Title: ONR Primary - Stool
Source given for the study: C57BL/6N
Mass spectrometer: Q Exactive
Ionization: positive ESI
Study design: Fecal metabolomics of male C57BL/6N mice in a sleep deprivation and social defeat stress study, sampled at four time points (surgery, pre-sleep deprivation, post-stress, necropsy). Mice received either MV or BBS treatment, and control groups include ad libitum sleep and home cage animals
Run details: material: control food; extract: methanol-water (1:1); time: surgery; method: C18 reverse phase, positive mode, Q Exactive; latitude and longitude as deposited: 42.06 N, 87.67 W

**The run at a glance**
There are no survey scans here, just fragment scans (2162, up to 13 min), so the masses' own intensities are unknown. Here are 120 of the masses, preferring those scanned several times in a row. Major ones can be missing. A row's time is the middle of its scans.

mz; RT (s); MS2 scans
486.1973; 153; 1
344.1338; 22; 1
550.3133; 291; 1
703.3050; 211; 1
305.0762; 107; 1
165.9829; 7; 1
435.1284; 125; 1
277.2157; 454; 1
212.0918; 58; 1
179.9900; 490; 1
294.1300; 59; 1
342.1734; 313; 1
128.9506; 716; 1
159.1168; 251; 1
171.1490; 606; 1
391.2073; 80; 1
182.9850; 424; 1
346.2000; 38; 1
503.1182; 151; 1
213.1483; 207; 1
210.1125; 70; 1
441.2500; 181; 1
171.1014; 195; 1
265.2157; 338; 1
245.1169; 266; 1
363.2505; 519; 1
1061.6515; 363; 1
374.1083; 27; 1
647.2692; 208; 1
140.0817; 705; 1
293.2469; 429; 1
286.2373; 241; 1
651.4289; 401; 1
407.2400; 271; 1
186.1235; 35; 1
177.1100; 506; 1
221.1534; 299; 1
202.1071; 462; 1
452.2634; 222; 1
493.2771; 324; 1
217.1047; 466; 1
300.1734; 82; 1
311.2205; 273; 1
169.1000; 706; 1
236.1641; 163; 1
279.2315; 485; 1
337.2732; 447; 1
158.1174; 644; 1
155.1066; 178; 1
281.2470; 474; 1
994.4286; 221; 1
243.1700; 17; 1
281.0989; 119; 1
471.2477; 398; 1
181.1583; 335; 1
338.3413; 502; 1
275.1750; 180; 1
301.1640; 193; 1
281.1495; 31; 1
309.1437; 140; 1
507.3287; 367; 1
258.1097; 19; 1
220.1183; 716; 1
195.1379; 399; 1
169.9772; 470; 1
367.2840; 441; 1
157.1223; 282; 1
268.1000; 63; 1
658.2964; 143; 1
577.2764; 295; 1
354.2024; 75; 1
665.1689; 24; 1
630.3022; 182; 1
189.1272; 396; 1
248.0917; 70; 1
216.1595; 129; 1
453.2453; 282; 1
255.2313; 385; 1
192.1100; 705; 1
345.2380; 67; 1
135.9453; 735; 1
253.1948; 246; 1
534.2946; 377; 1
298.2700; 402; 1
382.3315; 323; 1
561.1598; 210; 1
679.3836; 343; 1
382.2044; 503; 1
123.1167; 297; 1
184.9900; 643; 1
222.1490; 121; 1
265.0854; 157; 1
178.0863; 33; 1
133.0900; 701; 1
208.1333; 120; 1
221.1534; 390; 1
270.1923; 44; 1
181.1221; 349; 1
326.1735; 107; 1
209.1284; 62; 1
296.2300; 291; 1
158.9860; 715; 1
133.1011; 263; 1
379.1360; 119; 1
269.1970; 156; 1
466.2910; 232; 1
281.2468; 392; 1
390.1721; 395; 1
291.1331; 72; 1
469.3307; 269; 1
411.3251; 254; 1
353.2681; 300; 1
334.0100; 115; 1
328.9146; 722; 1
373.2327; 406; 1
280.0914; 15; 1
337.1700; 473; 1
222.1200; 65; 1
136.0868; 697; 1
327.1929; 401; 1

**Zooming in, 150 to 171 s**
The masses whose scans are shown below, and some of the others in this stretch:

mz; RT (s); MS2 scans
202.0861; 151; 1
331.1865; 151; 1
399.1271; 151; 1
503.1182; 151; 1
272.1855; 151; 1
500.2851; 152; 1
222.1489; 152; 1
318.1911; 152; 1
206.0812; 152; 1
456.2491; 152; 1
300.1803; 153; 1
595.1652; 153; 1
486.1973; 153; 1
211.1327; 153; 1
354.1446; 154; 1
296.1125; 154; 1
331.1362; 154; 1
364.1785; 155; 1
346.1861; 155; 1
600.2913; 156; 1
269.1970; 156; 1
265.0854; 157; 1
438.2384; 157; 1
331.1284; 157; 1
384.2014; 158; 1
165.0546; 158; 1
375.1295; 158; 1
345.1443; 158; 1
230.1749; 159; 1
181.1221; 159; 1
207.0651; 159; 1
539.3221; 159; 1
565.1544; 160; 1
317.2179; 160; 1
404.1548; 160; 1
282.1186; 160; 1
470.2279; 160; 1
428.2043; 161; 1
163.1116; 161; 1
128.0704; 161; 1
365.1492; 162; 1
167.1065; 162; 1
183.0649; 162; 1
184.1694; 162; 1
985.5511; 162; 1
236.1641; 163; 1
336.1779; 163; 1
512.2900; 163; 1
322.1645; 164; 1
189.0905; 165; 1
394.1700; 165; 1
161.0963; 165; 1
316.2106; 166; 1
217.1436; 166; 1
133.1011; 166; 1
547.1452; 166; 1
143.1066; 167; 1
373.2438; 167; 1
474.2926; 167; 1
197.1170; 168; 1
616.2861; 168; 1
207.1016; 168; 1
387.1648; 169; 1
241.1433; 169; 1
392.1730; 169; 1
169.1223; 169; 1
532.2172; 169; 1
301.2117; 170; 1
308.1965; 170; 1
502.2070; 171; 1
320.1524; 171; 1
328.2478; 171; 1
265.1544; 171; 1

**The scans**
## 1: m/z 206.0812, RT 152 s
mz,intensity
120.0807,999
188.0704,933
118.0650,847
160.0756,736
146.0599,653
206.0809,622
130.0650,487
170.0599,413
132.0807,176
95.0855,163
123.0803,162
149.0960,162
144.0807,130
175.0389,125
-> Likely Indolelactic acid, O=C(O)C(O)Cc1c[nH]c2ccccc12 (C11H11NO3, [M+H]+). (p = 0.88). Class: Indoles and derivatives.
Fragment ions: 206.0809 precursor | 188.0704 C11H10NO2+ loss of H2O | 175.0389 C10H7O3+ loss of CH5N | 170.0599 C11H8NO+ loss of 2 H2O | 160.0756 C10H10NO+ loss of CH2O2 | 146.0599 C9H8NO+ loss of C2H4O2 | 144.0807 C10H10N+ loss of CH2O3 | 132.0807 C9H10N+ from *Cc1c[nH]c2ccccc12 | 130.0650 C9H8N+ indolylmethyl (quinolinium) | 123.0803 C8H11O+ loss of C3HNO2 | 120.0807 C8H10N+ loss of C3H2O3 | 118.0650 C8H8N+ from *c1c[nH]c2ccccc12
Structure candidates for C11H11NO3 [M+H]+, most likely first: Indolelactic acid, O=C(O)C(O)Cc1c[nH]c2ccccc12 (0.88) | something else (0.12)

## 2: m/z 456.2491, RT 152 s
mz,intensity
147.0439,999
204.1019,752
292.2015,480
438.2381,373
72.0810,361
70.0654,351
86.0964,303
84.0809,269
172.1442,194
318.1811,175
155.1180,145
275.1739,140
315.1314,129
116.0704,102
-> Ion C25H34N3O5+, likely [M+H]+ of C25H33N3O5; structure open. (p = 0.90).
Fragment ions: 438.2381 C25H32N3O4+ loss of H2O | 318.1811 C17H24N3O3+ loss of C8H10O2 | 292.2015 C16H26N3O2+ loss of C9H8O3 | 204.1019 C12H14NO2+ | 172.1442 C8H18N3O+ | 155.1180 C8H15N2O+ | 147.0439 C9H7O2+ | 116.0704 C5H10NO2+ | 86.0964 C5H12N+ | 84.0809 C5H10N+ | 72.0810 C4H10N+ | 70.0654 C4H8N+

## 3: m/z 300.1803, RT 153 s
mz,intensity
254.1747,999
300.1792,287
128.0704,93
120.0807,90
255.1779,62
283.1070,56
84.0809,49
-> Ion formula C15H26NO5+; adduct and structure open. (p = 1.00).
Fragment ions: 300.1792 precursor | 254.1747 C14H24NO3+ loss of CH2O2 | 128.0704 C6H10NO2+ loss of C9H16O3 | 120.0807 C8H10N+ loss of C7H16O5 | 84.0809 C5H10N+

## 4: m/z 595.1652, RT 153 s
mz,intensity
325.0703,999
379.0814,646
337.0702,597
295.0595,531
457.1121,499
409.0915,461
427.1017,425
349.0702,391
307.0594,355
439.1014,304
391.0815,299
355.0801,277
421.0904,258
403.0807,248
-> [M+H]+, C27H30O15, C1(O)C(CO)OC(c2c(O)c(C3OC(CO)C(O)C(O)C3O)c3oc(-c4ccc(O)cc4)cc(=O)c3c2O)C(O)C1O, Vicenin 2 [level 2] Alternative with the same formula: 5,7-dihydroxy-3-(4-hydroxyphenyl)-6,8-bis[3,4,5-trihydroxy-6-(hydroxymethyl)oxan-2-yl]chromen-4-one (O=c1c(-c2ccc(O)cc2)coc2c(C3OC(CO)C(O)C(O)C3O)c(O)c(C3OC(CO)C(O)C(O)C3O)c(O)c12). Class: Flavonoids.
Fragment ions: 457.1121 C23H21O10+ loss of C4H10O5 | 427.1017 C22H19O9+ loss of C5H12O6 | 355.0801 C19H15O7+ | 337.0702 C19H13O6+ | 325.0703 C18H13O6+ | 307.0594 C18H11O5+ | 295.0595 C17H11O5+

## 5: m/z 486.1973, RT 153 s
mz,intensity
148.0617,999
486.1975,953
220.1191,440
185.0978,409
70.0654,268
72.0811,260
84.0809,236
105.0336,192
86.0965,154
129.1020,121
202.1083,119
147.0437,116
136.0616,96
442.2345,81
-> Low-mass fragments fit 148.0617 C6H6N5+, 136.0616 C5H6N5+, 129.1020 C6H13N2O+, 86.0965 C5H12N+, 84.0809 C5H10N+, 72.0811 C4H10N+, 70.0654 C4H8N+. Commonly read as 86.0965 (leucine or isoleucine immonium), 84.0809 (lysine or pipecolate immonium), 70.0654 (proline immonium), though other structures fit.

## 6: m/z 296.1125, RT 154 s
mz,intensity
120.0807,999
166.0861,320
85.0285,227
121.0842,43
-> Ion C14H18NO6+, likely [M+H]+ of C14H17NO6; structure open. (p = 0.99). Class: Carboxylic acids and derivatives.
Fragment ions: 166.0861 C9H12NO2+ loss of C5H6O4 | 120.0807 C8H10N+ loss of C6H8O6 | 85.0285 C4H5O2+
Structure candidates for C14H17NO6 [M+H]+, most likely first: O=C(CCC(O)C(=O)O)NC(Cc1ccccc1)C(=O)O (in silico) (0.20) | 2-[[(1R)-1-carboxy-2-phenylethyl]amino]pentanedioic acid, O=C(O)CCC(NC(Cc1ccccc1)C(=O)O)C(=O)O (0.03) | something else (0.77)

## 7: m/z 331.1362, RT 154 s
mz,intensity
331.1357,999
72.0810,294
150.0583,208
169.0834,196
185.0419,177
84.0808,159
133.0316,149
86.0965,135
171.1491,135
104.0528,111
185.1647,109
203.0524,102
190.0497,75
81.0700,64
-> Losses from the precursor: C6H10O5 to 169.0834. Low-mass fragments fit 86.0965 C5H12N+, 84.0808 C5H10N+, 81.0700 C6H9+, 72.0810 C4H10N+. Commonly read as 86.0965 (leucine or isoleucine immonium), 84.0808 (lysine or pipecolate immonium), though other structures fit.

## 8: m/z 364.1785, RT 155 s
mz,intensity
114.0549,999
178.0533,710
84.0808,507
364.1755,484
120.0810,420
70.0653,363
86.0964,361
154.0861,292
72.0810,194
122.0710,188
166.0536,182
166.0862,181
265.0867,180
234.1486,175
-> Candidate ion formulas, none certain: C16H30NO6S+ 0.42. Low-mass fragments fit 154.0861 C8H12NO2+, 122.0710 C6H8N3+, 120.0810 C8H10N+, 114.0549 C5H8NO2+, 86.0964 C5H12N+, 84.0808 C5H10N+, 72.0810 C4H10N+, 70.0653 C4H8N+. Commonly read as 120.0810 (phenylalanine immonium), 86.0964 (leucine or isoleucine immonium), 84.0808 (lysine or pipecolate immonium), though other structures fit.

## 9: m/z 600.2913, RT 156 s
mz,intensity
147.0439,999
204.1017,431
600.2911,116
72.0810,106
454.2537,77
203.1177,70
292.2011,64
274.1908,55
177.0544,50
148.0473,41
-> Best ion formula, uncertain: C31H42N3O9+. (p = 0.59).
Fragment ions: 600.2911 precursor | 454.2537 C22H36N3O7+ loss of C9H6O2 | 292.2011 C16H26N3O2+ | 274.1908 C16H24N3O+ | 204.1017 C12H14NO2+ | 203.1177 C12H15N2O+ | 177.0544 C10H9O3+ | 147.0439 C9H7O2+ | 72.0810 C4H10N+

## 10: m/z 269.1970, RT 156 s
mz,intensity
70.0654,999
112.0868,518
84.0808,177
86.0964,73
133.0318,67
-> Best ion formula, uncertain: C13H25N4O2+. This scan alone may not settle the call. (p = 0.69).
Fragment ions: 112.0868 C5H10N3+ loss of C8H15NO2 | 86.0964 C5H12N+ loss of C8H13N3O2 | 84.0808 C5H10N+ loss of C8H15N3O2 | 70.0654 C4H8N+ loss of C9H17N3O2

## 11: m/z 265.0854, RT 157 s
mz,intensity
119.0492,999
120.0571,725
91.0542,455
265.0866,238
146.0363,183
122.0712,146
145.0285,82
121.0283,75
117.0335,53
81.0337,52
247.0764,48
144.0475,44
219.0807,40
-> Ion formula C17H13O3+; adduct and structure open. (p = 0.98).
Fragment ions: 265.0866 precursor | 219.0807 C16H11O+ loss of CH2O2 | 146.0363 C9H6O2+• | 145.0285 C9H5O2+ loss of C8H8O | 121.0283 C7H5O2+ loss of C10H8O | 120.0571 C8H8O+• | 119.0492 C8H7O+ loss of C9H6O2 | 117.0335 C8H5O+ loss of C9H8O2 | 91.0542 C7H7+ loss of C10H6O3 | 81.0337 C5H5O+ loss of C12H8O2

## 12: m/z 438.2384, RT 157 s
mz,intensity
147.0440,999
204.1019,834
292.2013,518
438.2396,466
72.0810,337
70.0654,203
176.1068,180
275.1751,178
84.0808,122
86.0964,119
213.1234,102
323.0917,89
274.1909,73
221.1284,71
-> Comes out with scan 2, and the two masses fit one molecule, C25H33N3O5, as [M+H]+ there and [M+H-H2O]+ here. Going by this scan only: Tentative: Dicoumaroyl Spermidine (C25H31N3O4, [M+H]+), O=C(C=Cc1ccc(O)cc1)NCCCCNCCCNC(=O)C=Cc1ccc(O)cc1, or a close isomer. Compound class: Benzenoids / Benzene and substituted derivatives.
Fragment ions: 438.2396 precursor | 292.2013 C16H26N3O2+ loss of C9H6O2 | 275.1751 C16H23N2O2+ loss of C9H9NO2 | 274.1909 C16H24N3O+ loss of C9H8O3 | 221.1284 C12H17N2O2+ | 204.1019 C12H14NO2+ | 147.0440 C9H7O2+ | 72.0810 C4H10N+

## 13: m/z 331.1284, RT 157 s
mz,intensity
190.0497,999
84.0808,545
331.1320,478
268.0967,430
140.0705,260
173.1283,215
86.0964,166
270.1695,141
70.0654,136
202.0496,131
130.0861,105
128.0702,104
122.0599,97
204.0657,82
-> Best ion formula, uncertain: C17H19N2O5+. Another ion of the same compound would help confirm this. (p = 0.82).
Fragment ions: 331.1320 precursor | 268.0967 C16H14NO3+ loss of CH5NO2 | 204.0657 C11H10NO3+ loss of C6H9NO2 | 202.0496 C11H8NO3+ loss of C6H11NO2 | 190.0497 C10H8NO3+ loss of C7H11NO2 | 140.0705 C7H10NO2+ loss of C10H9NO3 | 130.0861 C6H12NO2+ | 128.0702 C6H10NO2+ | 122.0599 C7H8NO+ | 86.0964 C5H12N+ | 84.0808 C5H10N+ | 70.0654 C4H8N+

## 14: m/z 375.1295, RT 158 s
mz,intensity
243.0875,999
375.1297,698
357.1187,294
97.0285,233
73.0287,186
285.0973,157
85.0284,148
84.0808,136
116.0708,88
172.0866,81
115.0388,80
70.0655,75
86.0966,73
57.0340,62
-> Ion C17H19N4O6+, likely [M+H]+ of C17H18N4O6; structure open. (p = 0.97). Class: Pteridines and derivatives.
Fragment ions: 375.1297 precursor | 357.1187 C17H17N4O5+ loss of H2O | 285.0973 C14H13N4O3+ loss of C3H6O3 | 243.0875 C12H11N4O2+ loss of C5H8O4 | 172.0866 C10H10N3+ | 116.0708 C5H10NO2+ | 115.0388 C5H7O3+ | 97.0285 C5H5O2+ | 86.0966 C5H12N+ | 85.0284 C4H5O2+ | 84.0808 C5H10N+ | 73.0287 C3H5O2+ | 70.0655 C4H8N+ | 57.0340 C3H5O+

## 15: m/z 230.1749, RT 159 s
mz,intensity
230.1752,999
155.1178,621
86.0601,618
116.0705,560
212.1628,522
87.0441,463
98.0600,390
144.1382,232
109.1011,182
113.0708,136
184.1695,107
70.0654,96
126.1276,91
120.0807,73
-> Ion C12H24NO3+, likely [M+H]+ of C12H23NO3; structure open. (p = 0.93).
Fragment ions: 230.1752 precursor | 184.1695 C11H22NO+ loss of CH2O2 | 144.1382 C8H18NO+ loss of C4H6O2 | 126.1276 C8H16N+ loss of C4H8O3 | 120.0807 C8H10N+ | 116.0705 C5H10NO2+ loss of C7H14O | 109.1011 C8H13+ loss of C4H11NO3 | 98.0600 C5H8NO+ loss of C7H16O2 | 87.0441 C4H7O2+ loss of C8H17NO | 86.0601 C4H8NO+ loss of C8H16O2 | 70.0654 C4H8N+ loss of C8H16O3

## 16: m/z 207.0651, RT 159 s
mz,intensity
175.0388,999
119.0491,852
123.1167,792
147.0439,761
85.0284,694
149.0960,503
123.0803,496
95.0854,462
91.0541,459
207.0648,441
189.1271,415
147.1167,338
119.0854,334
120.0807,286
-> Losses from the precursor: CH4O to 175.0388, C2H4O2 to 147.0439. Low-mass fragments fit 119.0854 C9H11+, 91.0541 C7H7+, 85.0284 C4H5O2+. Commonly read as 91.0541 (benzyl or tropylium), though other structures fit.

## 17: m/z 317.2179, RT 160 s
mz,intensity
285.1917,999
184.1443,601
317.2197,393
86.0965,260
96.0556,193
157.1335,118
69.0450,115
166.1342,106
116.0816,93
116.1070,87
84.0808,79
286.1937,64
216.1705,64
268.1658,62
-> Ion C14H29N4O4+, likely [M+H]+ of C14H28N4O4; structure open. (p = 0.74).
Fragment ions: 317.2197 precursor | 285.1917 C13H25N4O3+ loss of CH4O | 268.1658 C13H22N3O3+ | 216.1705 C10H22N3O2+ loss of C4H7NO2 | 184.1443 C9H18N3O+ loss of C5H11NO3 | 166.1342 C9H16N3+ loss of C5H13NO4 | 157.1335 C8H17N2O+ loss of C6H12N2O3 | 116.1070 C6H14NO+ | 116.0816 C4H10N3O+ | 96.0556 C4H6N3+ | 86.0965 C5H12N+ | 84.0808 C5H10N+ | 69.0450 C3H5N2+

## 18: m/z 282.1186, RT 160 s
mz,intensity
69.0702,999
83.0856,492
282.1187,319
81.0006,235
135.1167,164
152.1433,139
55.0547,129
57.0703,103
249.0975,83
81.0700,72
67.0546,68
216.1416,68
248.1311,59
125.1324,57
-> Candidate ion formulas, none certain: C10H20NO8+ 0.83; C11H24NO3S2+ 0.09. Top candidate: [M+H]+ of C10H19NO8. Assuming C10H20NO8+: fragment formulas: 83.0856 C6H11+, 81.0700 C6H9+, 69.0702 C5H9+, 67.0546 C5H7+, 57.0703 C4H9+, 55.0547 C4H7+.

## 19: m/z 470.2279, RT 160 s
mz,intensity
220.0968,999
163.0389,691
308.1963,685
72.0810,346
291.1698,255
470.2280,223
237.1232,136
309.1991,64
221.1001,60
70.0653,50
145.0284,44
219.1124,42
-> [M+H]+ of C25H31N3O6; a weak lead is NCCCN(CCCCNC(=O)C=Cc1ccc(O)c(O)c1)C(=O)C=Cc1ccc(O)c(O)c1 or something close to it. (p = 0.52).
Fragment ions: 470.2280 precursor | 308.1963 C16H26N3O3+ loss of C9H6O3 | 291.1698 C16H23N2O3+ loss of C9H9NO3 | 237.1232 C12H17N2O3+ | 220.0968 C12H14NO3+ | 219.1124 C12H15N2O2+ | 163.0389 C9H7O3+ | 145.0284 C9H5O2+ | 72.0810 C4H10N+ | 70.0653 C4H8N+

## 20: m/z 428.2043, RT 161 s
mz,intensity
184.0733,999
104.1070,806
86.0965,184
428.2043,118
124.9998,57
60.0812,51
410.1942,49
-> Probably LPC 9:1;O2, C17H34NO9P, as [M+H]+. (p = 0.78).
Fragment ions: 428.2043 precursor | 410.1942 C17H33NO8P+ loss of H2O | 184.0733 C5H15NO4P+ | 124.9998 C2H6O4P+ | 104.1070 C5H14NO+ | 86.0965 C5H12N+ | 60.0812 C3H10N+

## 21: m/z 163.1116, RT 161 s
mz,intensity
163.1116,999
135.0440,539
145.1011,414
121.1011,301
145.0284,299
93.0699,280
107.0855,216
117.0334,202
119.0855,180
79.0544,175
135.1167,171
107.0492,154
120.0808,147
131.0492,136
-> Losses from the precursor: H2O to 145.1011, CO to 135.1167, C2H2O to 121.1011, C4H8 to 107.0492. Low-mass fragments fit 145.1011 C11H13+, 135.1167 C10H15+, 121.1011 C9H13+, 120.0808 C8H10N+, 119.0855 C9H11+, 107.0855 C8H11+, 107.0492 C7H7O+, 93.0699 C7H9+, 79.0544 C6H7+. Commonly read as 120.0808 (phenylalanine immonium), though other structures fit.

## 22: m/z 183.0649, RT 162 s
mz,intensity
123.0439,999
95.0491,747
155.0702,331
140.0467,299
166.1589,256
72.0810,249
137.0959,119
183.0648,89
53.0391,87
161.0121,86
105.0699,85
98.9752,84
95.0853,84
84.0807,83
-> Likely Syringaldehyde, COc1cc(C=O)cc(OC)c1O (C9H10O4, [M+H]+). (p = 0.72). Class: Phenols.
Fragment ions: 183.0648 precursor | 155.0702 C8H11O3+ loss of CO | 140.0467 C7H8O3+• | 123.0439 C7H7O2+ loss of C2H4O2 | 105.0699 C8H9+ loss of CH2O4 | 95.0853 C7H11+ loss of C2O4 | 95.0491 C6H7O+ loss of C3H4O3 | 53.0391 C4H5+ loss of C5H6O4
Structure candidates for C9H10O4 [M+H]+, most likely first: Syringaldehyde, COc1cc(C=O)cc(OC)c1O (0.72) | something else (0.28)

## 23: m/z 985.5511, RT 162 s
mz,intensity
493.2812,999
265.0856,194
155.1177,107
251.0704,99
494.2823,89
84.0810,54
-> Best ion formula, uncertain: C56H73N8O8+. (p = 0.62).
Fragment ions: 251.0704 C16H11O3+ | 155.1177 C8H15N2O+ | 84.0810 C5H10N+

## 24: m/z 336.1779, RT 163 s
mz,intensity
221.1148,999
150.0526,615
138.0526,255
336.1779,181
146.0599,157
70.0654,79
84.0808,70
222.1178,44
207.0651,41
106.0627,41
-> Best ion formula, uncertain: C16H27NNaO5+. (p = 0.66).
Fragment ions: 336.1779 precursor | 221.1148 C11H18NaO3+ loss of C5H9NO2 | 150.0526 C6H9NNaO2+ loss of C10H18O3 | 146.0599 C9H8NO+ | 138.0526 C5H9NNaO2+ loss of C11H18O3 | 106.0627 C5H9NNa+ | 84.0808 C5H10N+ | 70.0654 C4H8N+

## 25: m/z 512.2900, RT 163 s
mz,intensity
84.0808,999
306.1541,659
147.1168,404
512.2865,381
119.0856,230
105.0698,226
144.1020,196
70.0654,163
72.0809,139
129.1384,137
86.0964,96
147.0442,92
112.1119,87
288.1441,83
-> Low-mass fragments fit 147.1168 C11H15+, 144.1020 C7H14NO2+, 129.1384 C7H17N2+, 119.0856 C9H11+, 112.1119 C7H14N+, 105.0698 C8H9+, 86.0964 C5H12N+, 84.0808 C5H10N+, 72.0809 C4H10N+, 70.0654 C4H8N+. Commonly read as 84.0808 (lysine or pipecolate immonium), 70.0654 (proline immonium), though other structures fit.

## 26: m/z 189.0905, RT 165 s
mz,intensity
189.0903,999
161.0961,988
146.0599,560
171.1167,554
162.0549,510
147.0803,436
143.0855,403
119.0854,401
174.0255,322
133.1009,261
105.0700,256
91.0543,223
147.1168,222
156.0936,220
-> Losses from the precursor: CO to 161.0961, C2H2O to 147.0803, CH2O2 to 143.0855. Low-mass fragments fit 143.0855 C11H11+, 133.1009 C10H13+, 119.0854 C9H11+, 105.0700 C8H9+, 91.0543 C7H7+. Commonly read as 91.0543 (benzyl or tropylium), though other structures fit.

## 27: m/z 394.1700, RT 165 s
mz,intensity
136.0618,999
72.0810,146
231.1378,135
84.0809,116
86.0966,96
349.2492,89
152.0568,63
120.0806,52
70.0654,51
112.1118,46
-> Low-mass fragments fit 136.0618 C5H6N5+, 120.0806 C8H10N+, 86.0966 C5H12N+, 84.0809 C5H10N+, 72.0810 C4H10N+, 70.0654 C4H8N+. Commonly read as 136.0618 (protonated adenine), though other structures fit.

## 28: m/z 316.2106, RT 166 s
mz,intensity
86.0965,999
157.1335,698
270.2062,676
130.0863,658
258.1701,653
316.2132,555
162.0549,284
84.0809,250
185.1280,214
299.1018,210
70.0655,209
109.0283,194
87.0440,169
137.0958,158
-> Best ion formula, uncertain: C16H30NO5+. This spectrum alone may not be enough to confirm it. (p = 0.58).
Fragment ions: 316.2132 precursor | 270.2062 C15H28NO3+ loss of CH2O2 | 258.1701 C13H24NO4+ loss of C3H6O | 162.0549 C9H8NO2+ | 137.0958 C9H13O+ loss of C7H17NO4 | 130.0863 C6H12NO2+ loss of C10H18O3 | 109.0283 C6H5O2+ | 87.0440 C4H7O2+ | 86.0965 C5H12N+ | 84.0809 C5H10N+ | 70.0655 C4H8N+
Structure candidates for C16H29NO5 [M+H]+, most likely first: COC(=O)CCC(=O)OCCN1C(C)(C)CC(O)CC1(C)C (0.27) | C=C(CC(=O)OC)OOCCN1C(C)(C)CC(O)CC1(C)C (0.03) | something else (0.70)

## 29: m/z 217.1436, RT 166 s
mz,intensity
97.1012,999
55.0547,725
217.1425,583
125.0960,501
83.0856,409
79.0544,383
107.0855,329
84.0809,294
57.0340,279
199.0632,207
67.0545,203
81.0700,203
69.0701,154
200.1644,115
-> Low-mass fragments fit 125.0960 C8H13O+, 97.1012 C7H13+, 84.0809 C5H10N+, 83.0856 C6H11+, 81.0700 C6H9+, 69.0701 C5H9+, 67.0545 C5H7+, 57.0340 C3H5O+, 55.0547 C4H7+. Commonly read as 84.0809 (lysine or pipecolate immonium), though other structures fit.

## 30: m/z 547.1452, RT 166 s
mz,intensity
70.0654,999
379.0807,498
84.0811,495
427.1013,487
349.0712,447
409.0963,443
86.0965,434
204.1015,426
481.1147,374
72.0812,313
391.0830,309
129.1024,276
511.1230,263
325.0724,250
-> Candidate ion formulas, none certain: C27H23N4O9+ 0.09. Losses from the precursor: 2 H2O to 511.1230. Low-mass fragments fit 129.1024 C6H13N2O+, 86.0965 C5H12N+, 84.0811 C5H10N+, 72.0812 C4H10N+, 70.0654 C4H8N+. Commonly read as 86.0965 (leucine or isoleucine immonium), 84.0811 (lysine or pipecolate immonium), 70.0654 (proline immonium), though other structures fit.

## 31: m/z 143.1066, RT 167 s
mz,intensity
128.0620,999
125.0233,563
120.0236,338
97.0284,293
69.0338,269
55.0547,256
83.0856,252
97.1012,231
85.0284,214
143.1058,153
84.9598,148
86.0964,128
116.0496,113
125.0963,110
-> Losses from the precursor: H2O to 125.0963, CH2O2 to 97.1012, C2H4O2 to 83.0856. Low-mass fragments fit 125.0963 C8H13O+, 97.1012 C7H13+, 86.0964 C5H12N+, 85.0284 C4H5O2+, 83.0856 C6H11+, 69.0338 C4H5O+, 55.0547 C4H7+.

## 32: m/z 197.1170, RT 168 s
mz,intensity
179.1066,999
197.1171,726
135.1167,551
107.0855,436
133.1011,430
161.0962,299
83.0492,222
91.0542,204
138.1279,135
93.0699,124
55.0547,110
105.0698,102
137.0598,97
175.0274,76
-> Likely Loliolide, CC1(C)CC(O)CC2(C)OC(=O)C=C12 (C11H16O3, [M+H]+). (p = 0.83).
Fragment ions: 197.1171 precursor | 179.1066 C11H15O2+ loss of H2O | 161.0962 C11H13O+ loss of 2 H2O | 137.0598 C8H9O2+ loss of C3H8O | 135.1167 C10H15+ loss of CH2O3 | 133.1011 C10H13+ loss of CH2O2 + H2O | 107.0855 C8H11+ loss of C3H6O3 | 105.0698 C8H9+ loss of C3H8O3 | 93.0699 C7H9+ loss of C4H8O3 | 91.0542 C7H7+ loss of C4H10O3 | 83.0492 C5H7O+ loss of C6H10O2 | 55.0547 C4H7+ loss of C7H10O3
Structure candidates for C11H16O3 [M+H]+, most likely first: Loliolide, CC1(C)CC(O)CC2(C)OC(=O)C=C12 (0.83) | something else (0.17)

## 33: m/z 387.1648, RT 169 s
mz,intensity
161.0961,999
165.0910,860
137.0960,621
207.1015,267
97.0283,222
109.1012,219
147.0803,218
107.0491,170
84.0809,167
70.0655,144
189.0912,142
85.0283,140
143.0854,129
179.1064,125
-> Losses from the precursor: C6H12O6 to 207.1015. Low-mass fragments fit 143.0854 C11H11+, 137.0960 C9H13O+, 109.1012 C8H13+, 107.0491 C7H7O+, 97.0283 C5H5O2+, 85.0283 C4H5O2+, 84.0809 C5H10N+, 70.0655 C4H8N+. Commonly read as 84.0809 (lysine or pipecolate immonium), though other structures fit.

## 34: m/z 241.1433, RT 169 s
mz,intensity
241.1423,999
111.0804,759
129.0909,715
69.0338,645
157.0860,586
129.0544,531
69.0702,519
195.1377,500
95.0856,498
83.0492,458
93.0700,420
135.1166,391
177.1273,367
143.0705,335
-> Losses from the precursor: CH2O2 to 195.1377, CH2O2 + H2O to 177.1273, C6H10O4 to 95.0856. Low-mass fragments fit 157.0860 C8H13O3+, 143.0705 C7H11O3+, 135.1166 C10H15+, 129.0909 C7H13O2+, 129.0544 C6H9O3+, 111.0804 C7H11O+, 95.0856 C7H11+, 93.0700 C7H9+, 83.0492 C5H7O+, 69.0702 C5H9+, 69.0338 C4H5O+.

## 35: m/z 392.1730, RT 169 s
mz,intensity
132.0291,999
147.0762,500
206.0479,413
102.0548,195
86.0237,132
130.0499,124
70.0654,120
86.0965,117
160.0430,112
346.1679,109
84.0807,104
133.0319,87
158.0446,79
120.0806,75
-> Best ion formula, uncertain: C17H30NO7S+. (p = 0.54).
Fragment ions: 346.1679 C16H28NO5S+ loss of CH2O2 | 206.0479 C7H12NO4S+ loss of C10H18O3 | 160.0430 C6H10NO2S+ | 158.0446 C6H8NO4+ | 132.0291 C4H6NO4+ | 130.0499 C5H8NO3+ | 120.0806 C8H10N+ | 102.0548 C4H8NO2+ | 86.0965 C5H12N+ | 86.0237 C3H4NO2+ | 84.0807 C5H10N+ | 70.0654 C4H8N+

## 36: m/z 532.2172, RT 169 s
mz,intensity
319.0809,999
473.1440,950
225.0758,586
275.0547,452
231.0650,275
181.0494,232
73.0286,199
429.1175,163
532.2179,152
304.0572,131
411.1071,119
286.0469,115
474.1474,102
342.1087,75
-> Ion C27H34NO10+, likely [M]+ of C27H34NO10; structure open. (p = 0.80).
Fragment ions: 532.2179 precursor | 473.1440 C24H25O10+ loss of C3H9N | 429.1175 C22H21O9+ loss of C5H13NO | 319.0809 C16H15O7+ | 304.0572 C15H12O7+• | 286.0469 C15H10O6+• | 275.0547 C14H11O6+ | 231.0650 C13H11O4+ | 225.0758 C11H13O5+ | 181.0494 C9H9O4+ | 73.0286 C3H5O2+
Structure candidates for C27H34NO10 [M]+, most likely first: COc1cc(C2c3c(cc(OC)c(O)c3OC)C=C(C(=O)O)C2C(=O)OCC[N+](C)(C)C)cc(OC)c1O (in silico) (0.12) | something else (0.88)

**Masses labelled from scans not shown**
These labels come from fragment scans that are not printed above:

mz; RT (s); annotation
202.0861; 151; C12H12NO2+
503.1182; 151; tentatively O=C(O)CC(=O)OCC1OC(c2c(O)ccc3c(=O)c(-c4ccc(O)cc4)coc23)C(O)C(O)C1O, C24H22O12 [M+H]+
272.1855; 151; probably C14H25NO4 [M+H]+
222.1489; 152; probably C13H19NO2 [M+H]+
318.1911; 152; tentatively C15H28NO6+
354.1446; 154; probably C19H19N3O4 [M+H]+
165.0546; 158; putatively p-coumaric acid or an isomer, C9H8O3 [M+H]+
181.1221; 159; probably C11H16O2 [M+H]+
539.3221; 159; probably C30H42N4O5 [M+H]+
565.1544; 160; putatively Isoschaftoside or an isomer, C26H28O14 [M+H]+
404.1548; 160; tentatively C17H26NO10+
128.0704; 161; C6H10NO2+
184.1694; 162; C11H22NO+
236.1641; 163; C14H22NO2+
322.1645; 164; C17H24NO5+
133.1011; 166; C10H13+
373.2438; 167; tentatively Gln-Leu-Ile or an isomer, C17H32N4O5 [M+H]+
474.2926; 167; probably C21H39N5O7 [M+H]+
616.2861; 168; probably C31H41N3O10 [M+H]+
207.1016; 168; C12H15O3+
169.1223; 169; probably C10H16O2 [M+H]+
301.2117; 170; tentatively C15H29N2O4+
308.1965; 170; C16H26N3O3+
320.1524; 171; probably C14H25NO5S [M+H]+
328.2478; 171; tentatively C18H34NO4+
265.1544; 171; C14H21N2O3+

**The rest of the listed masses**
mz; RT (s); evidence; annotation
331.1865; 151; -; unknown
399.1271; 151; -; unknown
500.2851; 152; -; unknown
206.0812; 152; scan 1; likely Indolelactic acid, C11H11NO3 [M+H]+
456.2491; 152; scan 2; probably C25H33N3O5 [M+H]+
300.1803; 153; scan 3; C15H26NO5+
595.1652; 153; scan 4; putatively Vicenin 2 or an isomer, C27H30O15 [M+H]+
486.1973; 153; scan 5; unknown
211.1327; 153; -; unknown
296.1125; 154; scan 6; probably C14H17NO6 [M+H]+
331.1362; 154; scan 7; unknown
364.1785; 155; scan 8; unknown
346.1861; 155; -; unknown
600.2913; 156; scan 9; tentatively C31H42N3O9+
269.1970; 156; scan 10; tentatively C13H25N4O2+
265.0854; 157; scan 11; C17H13O3+
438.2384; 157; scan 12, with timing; tentatively Dicoumaroyl Spermidine or an isomer, C25H31N3O4 [M+H]+, though it may just be [M+H-H2O]+ of the molecule that gives 456.2491 (C25H33N3O5)
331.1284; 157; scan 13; tentatively C17H19N2O5+
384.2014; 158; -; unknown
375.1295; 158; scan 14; probably C17H18N4O6 [M+H]+
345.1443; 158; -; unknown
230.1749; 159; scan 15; probably C12H23NO3 [M+H]+
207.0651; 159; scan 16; unknown
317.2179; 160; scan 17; probably C14H28N4O4 [M+H]+
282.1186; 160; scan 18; unknown
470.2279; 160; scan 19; tentatively NCCCN(CCCCNC(=O)C=Cc1ccc(O)c(O)c1)C(=O)C=Cc1ccc(O)c(O)c1 or an isomer, C25H31N3O6 [M+H]+
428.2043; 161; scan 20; likely LPC 9:1;O2, C17H34NO9P [M+H]+
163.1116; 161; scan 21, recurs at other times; unknown (perhaps background, or a peak's tail)
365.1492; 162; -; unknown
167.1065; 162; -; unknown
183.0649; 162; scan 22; likely Syringaldehyde, C9H10O4 [M+H]+
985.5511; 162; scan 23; tentatively C56H73N8O8+
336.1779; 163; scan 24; tentatively C16H27NNaO5+
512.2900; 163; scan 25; unknown
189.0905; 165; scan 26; unknown
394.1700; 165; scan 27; unknown
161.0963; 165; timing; probably [M+H-2H2O]+ of the molecule that gives 197.1170 (likely Loliolide)
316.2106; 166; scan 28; tentatively C16H30NO5+
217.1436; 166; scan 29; unknown
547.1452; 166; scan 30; unknown
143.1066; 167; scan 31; unknown
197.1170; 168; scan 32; likely Loliolide, C11H16O3 [M+H]+
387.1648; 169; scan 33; unknown
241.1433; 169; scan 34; unknown
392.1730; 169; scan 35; tentatively C17H30NO7S+
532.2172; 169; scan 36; probably C27H34NO10 [M]+
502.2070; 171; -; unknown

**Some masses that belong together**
- At 168 s, 2 masses probably come from one molecule, likely Loliolide (C11H16O3): 197.1170 [M+H]+ and 161.0963 [M+H-2H2O]+.